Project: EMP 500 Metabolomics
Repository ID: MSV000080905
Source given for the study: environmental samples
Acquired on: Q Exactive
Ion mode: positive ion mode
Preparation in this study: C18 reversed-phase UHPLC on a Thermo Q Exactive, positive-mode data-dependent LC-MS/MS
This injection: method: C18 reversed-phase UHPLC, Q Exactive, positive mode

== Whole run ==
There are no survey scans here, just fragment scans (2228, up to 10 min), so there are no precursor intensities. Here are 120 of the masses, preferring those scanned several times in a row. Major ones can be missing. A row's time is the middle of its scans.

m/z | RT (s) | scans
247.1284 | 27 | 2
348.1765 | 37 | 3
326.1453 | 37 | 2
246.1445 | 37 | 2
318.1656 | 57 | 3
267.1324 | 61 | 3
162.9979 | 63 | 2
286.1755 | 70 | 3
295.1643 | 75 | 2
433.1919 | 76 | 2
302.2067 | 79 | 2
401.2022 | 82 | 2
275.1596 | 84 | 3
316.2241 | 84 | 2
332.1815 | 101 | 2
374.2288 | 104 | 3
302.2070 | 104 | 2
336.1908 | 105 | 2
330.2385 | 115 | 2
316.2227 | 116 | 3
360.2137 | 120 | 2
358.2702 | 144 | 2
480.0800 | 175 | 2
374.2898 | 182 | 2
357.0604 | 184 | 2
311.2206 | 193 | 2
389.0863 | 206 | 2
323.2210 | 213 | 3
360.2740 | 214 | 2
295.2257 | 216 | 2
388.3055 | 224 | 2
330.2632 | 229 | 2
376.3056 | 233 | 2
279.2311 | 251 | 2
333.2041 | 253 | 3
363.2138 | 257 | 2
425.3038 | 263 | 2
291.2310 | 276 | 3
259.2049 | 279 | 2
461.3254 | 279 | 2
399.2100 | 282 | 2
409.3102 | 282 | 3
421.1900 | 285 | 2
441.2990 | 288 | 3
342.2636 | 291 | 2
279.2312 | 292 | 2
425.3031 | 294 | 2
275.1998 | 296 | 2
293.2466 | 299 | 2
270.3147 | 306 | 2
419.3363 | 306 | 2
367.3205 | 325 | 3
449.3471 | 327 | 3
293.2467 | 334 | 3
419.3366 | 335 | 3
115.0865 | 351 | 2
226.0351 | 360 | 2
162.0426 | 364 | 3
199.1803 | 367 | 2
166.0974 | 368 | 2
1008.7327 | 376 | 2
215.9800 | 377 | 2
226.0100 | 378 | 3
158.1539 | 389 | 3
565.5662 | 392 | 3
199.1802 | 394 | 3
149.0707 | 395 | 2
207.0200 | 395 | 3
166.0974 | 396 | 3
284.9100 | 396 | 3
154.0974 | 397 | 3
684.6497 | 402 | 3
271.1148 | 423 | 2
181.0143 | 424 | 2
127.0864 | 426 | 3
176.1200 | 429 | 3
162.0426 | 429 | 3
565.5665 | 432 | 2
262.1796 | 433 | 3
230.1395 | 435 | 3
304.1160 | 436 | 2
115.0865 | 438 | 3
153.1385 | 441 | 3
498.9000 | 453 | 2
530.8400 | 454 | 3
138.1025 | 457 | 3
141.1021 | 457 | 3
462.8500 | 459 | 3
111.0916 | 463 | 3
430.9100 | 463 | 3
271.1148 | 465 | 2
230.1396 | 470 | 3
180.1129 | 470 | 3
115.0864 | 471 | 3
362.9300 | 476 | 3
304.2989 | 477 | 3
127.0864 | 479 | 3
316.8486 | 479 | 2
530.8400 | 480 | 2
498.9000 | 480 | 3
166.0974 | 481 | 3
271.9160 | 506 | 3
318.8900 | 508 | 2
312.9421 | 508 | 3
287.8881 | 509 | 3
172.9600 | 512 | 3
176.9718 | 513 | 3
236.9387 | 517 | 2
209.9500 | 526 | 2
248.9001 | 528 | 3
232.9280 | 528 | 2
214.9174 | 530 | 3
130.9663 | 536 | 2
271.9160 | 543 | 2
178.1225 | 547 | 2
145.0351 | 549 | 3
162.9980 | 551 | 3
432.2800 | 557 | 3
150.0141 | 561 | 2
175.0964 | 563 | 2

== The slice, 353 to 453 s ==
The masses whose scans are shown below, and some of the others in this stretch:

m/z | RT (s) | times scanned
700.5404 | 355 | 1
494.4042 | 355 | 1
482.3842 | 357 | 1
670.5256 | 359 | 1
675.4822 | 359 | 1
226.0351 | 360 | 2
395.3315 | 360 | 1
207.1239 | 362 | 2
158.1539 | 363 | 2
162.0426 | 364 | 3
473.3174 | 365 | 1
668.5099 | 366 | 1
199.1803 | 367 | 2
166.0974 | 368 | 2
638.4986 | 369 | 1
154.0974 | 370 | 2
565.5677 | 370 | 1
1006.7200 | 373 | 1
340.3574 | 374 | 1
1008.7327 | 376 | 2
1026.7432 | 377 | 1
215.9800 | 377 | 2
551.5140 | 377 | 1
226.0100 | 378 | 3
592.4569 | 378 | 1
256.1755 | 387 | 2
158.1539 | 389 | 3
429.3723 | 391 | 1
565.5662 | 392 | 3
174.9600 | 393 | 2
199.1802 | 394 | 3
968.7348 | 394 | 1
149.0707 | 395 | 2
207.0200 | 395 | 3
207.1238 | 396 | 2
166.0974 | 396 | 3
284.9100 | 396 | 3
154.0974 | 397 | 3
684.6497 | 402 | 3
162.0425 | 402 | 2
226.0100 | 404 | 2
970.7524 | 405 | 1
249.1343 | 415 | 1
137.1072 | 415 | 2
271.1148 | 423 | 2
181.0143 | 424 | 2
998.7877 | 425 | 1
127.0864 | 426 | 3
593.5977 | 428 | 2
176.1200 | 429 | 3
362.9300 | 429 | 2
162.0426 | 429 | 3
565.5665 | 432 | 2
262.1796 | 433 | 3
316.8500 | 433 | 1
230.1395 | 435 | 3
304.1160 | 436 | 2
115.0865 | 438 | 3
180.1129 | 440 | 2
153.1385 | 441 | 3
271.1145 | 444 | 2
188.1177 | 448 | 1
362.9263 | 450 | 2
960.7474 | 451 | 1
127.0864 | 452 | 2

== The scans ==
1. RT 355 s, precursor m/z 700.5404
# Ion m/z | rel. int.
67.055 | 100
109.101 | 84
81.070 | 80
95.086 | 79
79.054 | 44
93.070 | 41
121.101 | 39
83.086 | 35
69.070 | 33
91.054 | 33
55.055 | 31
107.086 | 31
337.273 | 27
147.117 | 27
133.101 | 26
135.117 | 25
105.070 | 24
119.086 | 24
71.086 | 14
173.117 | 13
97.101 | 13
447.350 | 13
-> Low-mass fragments fit 109.101 C8H13+, 95.086 C7H11+, 81.070 C6H9+, 79.054 C6H7+, 67.055 C5H7+. Candidate ion formulas, none certain: C43H75NO4P+, score 0.20. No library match.

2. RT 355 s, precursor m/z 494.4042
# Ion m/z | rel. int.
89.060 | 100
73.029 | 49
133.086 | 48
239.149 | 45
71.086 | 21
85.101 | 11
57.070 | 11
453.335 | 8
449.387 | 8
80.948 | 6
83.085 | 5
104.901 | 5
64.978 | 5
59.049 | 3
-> Likely formula C26H52O7 ([M+NH4]+, ion C26H56NO7+). Class: Carboxylic acids and derivatives.
Structure candidates for C26H52O7 [M+NH4]+, most likely first: CCCCCCCCCCCCCCCOCCOCCOCCOCCOCCOC=O (in silico) 9%; CCCCCCCCCCCCCCCC(=O)OCCOCCOCCOCCOCCO 5%; not listed 86%

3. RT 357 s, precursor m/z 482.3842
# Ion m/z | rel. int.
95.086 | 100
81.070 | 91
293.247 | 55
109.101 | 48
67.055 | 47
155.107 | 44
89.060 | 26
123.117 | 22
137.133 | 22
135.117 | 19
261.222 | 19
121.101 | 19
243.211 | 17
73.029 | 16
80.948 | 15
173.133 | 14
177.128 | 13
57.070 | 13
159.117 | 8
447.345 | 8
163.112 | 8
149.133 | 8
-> Low-mass fragments fit 155.107 C9H15O2+, 109.101 C8H13+, 95.086 C7H11+, 81.070 C6H9+, 67.055 C5H7+. Candidate ion formulas, none certain: C28H52NO5+, score 0.84. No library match. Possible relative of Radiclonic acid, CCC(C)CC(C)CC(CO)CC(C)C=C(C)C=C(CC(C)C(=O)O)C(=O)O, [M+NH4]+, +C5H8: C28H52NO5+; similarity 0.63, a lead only.

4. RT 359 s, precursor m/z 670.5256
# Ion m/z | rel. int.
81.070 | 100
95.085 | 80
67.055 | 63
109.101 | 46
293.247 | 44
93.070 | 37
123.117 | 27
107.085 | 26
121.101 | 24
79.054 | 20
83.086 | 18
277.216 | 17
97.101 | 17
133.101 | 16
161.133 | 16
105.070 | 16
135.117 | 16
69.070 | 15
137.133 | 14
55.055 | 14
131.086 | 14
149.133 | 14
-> Likely formula C38H68O8 ([M+NH4]+, ion C38H72NO8+).

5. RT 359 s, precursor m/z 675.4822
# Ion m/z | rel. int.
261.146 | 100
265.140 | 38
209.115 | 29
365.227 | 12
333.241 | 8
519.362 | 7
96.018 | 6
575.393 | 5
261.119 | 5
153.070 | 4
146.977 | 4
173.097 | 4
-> Elutes with scan 4, and together they fit one molecule, C38H68O8, as [M+NH4]+ there and [M+Na]+ here. So this ion is probably C38H68NaO8+.

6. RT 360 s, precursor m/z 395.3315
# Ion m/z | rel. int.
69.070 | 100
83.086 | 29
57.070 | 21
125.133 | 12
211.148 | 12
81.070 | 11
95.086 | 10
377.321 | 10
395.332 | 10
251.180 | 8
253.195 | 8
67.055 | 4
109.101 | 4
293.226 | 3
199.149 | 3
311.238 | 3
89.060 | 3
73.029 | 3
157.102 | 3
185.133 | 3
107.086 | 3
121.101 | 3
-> Mass differences fit H2O to 377.321. Likely formula C28H42O ([M+H]+, ion C28H43O+).
Structure candidates, most likely first: CC(C)C(C)C=CC(C)C1CC=C2C3=C(CCC21C)C1(C)CCC(O)CC1=CC3 as [M+H]+ 26%; Cerevisterol, CC(C)C(C)C=CC(C)C1CCC2C3=CC(O)C4(O)CC(O)CCC4(C)C3CCC21C as [M+H-2H2O]+ 14%; not listed 60%

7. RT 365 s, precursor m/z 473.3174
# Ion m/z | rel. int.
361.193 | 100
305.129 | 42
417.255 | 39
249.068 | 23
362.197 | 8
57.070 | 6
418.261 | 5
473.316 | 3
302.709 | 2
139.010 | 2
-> Likely formula C29H45O3P ([M+H]+, ion C29H46O3P+).
Structure candidates for C29H45O3P [M+H]+, most likely first: CC(C)(C)c1ccc(OP(C)(=O)Oc2ccc(C(C)(C)C)cc2C(C)(C)C)c(C(C)(C)C)c1 25%; bis(2,4-ditert-butylphenyl) methyl phosphite, COP(Oc1ccc(C(C)(C)C)cc1C(C)(C)C)Oc1ccc(C(C)(C)C)cc1C(C)(C)C 14%; Cc1cc(C(C)(C)C)c(OP(O)Oc2ccc(C(C)(C)C)cc2C(C)(C)C)c(C(C)(C)C)c1 11%; not listed 50%

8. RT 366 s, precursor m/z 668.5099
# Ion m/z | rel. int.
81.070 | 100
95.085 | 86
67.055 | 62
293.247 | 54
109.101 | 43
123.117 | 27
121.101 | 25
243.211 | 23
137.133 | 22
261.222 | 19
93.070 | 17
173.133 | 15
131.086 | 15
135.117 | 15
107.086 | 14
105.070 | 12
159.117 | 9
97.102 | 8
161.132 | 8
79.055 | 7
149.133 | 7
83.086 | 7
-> Tentative composition C38H70NO8+.

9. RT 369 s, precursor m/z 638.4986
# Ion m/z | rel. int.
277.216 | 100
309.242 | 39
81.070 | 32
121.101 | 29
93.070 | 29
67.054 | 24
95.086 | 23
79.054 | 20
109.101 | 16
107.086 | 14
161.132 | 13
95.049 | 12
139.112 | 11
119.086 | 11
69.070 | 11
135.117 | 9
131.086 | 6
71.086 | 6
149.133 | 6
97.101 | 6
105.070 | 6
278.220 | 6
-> Low-mass fragments fit 121.101 C9H13+, 95.086 C7H11+, 93.070 C7H9+, 81.070 C6H9+, 67.054 C5H7+. Candidate ion formulas, none certain: C37H68NO7+, score 0.80. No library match.

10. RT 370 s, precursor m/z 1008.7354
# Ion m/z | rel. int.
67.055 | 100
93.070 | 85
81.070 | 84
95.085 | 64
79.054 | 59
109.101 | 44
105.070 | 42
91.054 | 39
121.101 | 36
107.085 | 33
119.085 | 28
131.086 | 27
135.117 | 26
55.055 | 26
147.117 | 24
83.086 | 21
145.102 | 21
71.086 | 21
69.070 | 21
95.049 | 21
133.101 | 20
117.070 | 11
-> Low-mass fragments fit 95.085 C7H11+, 93.070 C7H9+, 81.070 C6H9+, 79.054 C6H7+, 67.055 C5H7+. No confident formula. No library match.

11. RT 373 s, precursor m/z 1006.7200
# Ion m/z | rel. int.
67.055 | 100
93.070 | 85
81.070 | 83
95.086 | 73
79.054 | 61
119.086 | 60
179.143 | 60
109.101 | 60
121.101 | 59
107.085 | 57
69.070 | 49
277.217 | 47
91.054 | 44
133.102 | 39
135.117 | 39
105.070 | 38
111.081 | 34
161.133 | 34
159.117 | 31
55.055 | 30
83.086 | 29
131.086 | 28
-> Low-mass fragments fit 95.086 C7H11+, 93.070 C7H9+, 81.070 C6H9+, 79.054 C6H7+, 67.055 C5H7+. No confident formula. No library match.

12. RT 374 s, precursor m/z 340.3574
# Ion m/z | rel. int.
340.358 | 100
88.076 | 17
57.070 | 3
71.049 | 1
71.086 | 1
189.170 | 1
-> Likely formula C22H45NO ([M+H]+, ion C22H46NO+).
Structure candidates for C22H45NO [M+H]+, most likely first: N-octadecylbutanamide, CCCCCCCCCCCCCCCCCCNC(=O)CCC 47%; 2-methyl-N-octadecylpropanamide, CCCCCCCCCCCCCCCCCCNC(=O)C(C)C 4%; not listed 49%

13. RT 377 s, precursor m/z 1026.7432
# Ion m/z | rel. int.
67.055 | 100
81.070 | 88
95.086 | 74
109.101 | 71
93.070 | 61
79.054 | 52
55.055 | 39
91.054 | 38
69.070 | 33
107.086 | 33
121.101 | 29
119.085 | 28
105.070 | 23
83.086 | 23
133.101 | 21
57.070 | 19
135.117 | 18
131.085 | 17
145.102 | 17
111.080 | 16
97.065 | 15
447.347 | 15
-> Low-mass fragments fit 109.101 C8H13+, 95.086 C7H11+, 93.070 C7H9+, 81.070 C6H9+, 67.055 C5H7+. No confident formula. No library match.

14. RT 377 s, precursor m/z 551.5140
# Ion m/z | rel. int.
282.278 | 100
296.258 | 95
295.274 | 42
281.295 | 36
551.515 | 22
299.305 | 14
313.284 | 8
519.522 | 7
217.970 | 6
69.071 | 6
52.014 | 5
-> Tentative composition C34H67N2O3+.

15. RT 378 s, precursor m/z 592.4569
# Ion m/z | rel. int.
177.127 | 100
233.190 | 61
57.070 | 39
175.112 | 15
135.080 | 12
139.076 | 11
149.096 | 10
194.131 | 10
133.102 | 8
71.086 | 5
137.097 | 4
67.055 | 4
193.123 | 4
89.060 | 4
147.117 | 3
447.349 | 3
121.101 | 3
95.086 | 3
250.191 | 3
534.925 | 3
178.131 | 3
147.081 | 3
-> Tentative composition C35H62NO6+.

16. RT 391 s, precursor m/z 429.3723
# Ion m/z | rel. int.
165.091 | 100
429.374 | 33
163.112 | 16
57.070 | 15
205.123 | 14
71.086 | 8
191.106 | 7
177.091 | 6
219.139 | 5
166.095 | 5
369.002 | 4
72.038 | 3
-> The ion is C29H49O2+.

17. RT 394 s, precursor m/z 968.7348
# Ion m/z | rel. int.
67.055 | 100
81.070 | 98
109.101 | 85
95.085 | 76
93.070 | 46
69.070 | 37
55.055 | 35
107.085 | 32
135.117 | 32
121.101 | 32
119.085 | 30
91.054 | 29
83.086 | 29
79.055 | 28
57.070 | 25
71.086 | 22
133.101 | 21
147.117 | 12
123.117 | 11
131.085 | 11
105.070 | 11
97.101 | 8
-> Low-mass fragments fit 109.101 C8H13+, 95.085 C7H11+, 93.070 C7H9+, 81.070 C6H9+, 67.055 C5H7+. No confident formula. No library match.

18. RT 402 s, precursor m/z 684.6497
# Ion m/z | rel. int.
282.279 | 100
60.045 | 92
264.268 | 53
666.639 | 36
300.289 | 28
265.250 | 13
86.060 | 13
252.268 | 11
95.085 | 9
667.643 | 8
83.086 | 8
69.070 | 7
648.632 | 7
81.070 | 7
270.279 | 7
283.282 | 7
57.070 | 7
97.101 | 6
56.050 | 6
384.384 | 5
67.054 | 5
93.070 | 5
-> The ion is C42H86NO5+.

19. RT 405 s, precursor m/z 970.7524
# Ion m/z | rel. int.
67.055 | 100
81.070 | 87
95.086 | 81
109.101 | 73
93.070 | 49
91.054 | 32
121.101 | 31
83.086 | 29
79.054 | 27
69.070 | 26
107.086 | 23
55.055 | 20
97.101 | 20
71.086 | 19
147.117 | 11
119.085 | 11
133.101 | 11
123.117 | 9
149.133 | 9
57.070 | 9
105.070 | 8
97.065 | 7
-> Low-mass fragments fit 109.101 C8H13+, 95.086 C7H11+, 93.070 C7H9+, 81.070 C6H9+, 67.055 C5H7+. No confident formula. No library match.

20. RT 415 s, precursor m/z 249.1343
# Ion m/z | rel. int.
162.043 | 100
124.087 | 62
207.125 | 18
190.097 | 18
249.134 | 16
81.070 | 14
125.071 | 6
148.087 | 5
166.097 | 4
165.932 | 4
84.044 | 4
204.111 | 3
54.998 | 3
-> The ion is C12H17N4O2+. This ion alone may not settle the call.

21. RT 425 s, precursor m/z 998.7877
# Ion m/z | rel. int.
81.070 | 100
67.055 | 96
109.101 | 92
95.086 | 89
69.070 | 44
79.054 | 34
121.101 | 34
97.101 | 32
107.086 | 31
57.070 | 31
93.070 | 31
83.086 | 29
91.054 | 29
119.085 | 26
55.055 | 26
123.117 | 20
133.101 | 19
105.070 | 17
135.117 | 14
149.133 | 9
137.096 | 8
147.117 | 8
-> Low-mass fragments fit 109.101 C8H13+, 95.086 C7H11+, 81.070 C6H9+, 69.070 C5H9+, 67.055 C5H7+. No confident formula. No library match.

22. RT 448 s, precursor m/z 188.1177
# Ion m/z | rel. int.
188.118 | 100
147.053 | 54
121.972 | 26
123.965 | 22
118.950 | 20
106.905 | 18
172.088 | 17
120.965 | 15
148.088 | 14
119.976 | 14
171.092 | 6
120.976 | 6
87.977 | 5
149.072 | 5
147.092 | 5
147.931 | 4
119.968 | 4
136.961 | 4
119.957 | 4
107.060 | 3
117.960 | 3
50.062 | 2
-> Mass differences fit NH3 to 171.092. Tentative composition C11H14N3+. This ion alone may not settle the call. Much of the strong signal is not assigned to this ion.

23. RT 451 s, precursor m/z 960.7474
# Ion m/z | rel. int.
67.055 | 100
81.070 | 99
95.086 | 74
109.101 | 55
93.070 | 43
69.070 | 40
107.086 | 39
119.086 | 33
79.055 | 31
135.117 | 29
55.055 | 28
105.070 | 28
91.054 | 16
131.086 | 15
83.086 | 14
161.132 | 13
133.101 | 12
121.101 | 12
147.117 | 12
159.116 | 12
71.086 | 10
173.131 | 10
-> Low-mass fragments fit 109.101 C8H13+, 95.086 C7H11+, 93.070 C7H9+, 81.070 C6H9+, 67.055 C5H7+. No confident formula. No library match.

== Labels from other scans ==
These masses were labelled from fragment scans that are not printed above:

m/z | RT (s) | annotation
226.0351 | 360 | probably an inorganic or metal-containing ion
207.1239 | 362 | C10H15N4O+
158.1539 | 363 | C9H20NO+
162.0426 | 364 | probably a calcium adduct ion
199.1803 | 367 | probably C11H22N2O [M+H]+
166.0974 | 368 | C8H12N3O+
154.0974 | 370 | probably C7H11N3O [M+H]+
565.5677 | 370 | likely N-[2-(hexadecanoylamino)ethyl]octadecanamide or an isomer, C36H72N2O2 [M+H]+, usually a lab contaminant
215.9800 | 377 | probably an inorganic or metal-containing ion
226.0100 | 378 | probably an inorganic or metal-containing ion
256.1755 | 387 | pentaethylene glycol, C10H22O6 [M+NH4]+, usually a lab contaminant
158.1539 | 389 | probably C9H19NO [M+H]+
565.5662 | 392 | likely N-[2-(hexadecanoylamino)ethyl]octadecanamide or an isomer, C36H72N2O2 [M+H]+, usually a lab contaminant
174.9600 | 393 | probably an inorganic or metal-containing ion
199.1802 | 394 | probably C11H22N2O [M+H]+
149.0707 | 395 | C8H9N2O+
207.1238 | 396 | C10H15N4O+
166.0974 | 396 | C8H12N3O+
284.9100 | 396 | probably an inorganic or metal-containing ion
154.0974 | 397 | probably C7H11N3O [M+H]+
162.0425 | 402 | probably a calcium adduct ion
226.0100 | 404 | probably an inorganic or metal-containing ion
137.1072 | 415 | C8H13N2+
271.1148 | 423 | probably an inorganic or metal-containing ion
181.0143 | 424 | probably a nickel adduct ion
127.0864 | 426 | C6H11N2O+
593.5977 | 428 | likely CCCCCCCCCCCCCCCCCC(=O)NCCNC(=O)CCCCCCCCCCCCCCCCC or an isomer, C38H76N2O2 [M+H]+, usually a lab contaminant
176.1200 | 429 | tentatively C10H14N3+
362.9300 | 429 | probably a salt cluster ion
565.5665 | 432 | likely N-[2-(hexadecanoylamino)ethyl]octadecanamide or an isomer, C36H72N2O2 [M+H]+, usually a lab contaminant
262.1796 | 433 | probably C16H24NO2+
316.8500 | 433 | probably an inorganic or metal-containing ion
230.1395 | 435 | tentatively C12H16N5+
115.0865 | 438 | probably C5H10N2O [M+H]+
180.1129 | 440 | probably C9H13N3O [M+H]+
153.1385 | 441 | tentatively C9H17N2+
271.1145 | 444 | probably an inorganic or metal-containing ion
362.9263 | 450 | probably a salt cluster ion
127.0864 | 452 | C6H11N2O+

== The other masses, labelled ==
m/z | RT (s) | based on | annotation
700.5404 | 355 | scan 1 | unknown
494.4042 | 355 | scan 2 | probably C26H52O7 [M+NH4]+
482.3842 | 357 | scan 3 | unknown
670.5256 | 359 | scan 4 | probably C38H68O8 [M+NH4]+
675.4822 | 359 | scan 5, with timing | probably [M+Na]+ of the molecule that gives 670.5256 (C38H68O8)
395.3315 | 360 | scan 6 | probably C28H42O [M+H]+
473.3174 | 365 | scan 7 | probably C29H45O3P [M+H]+
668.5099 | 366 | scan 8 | tentatively C38H70NO8+
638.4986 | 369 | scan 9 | unknown
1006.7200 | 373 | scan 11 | unknown
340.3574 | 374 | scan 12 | probably C22H45NO [M+H]+
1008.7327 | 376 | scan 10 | unknown
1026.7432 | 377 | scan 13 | unknown
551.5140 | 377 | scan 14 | tentatively C34H67N2O3+
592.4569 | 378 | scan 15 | tentatively C35H62NO6+
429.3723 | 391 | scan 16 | C29H49O2+
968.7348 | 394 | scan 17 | unknown
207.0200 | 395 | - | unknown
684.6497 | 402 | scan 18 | C42H86NO5+
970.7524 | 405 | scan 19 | unknown
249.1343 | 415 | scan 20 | probably C12H17N4O2+
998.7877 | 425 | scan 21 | unknown
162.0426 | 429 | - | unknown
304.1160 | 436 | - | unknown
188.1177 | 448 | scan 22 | tentatively C11H14N3+ (the spectrum may be mixed)
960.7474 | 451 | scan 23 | unknown

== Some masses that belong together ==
- At 359 s, 2 masses probably come from one molecule, C38H68O8: 670.5256 [M+NH4]+ and 675.4822 [M+Na]+.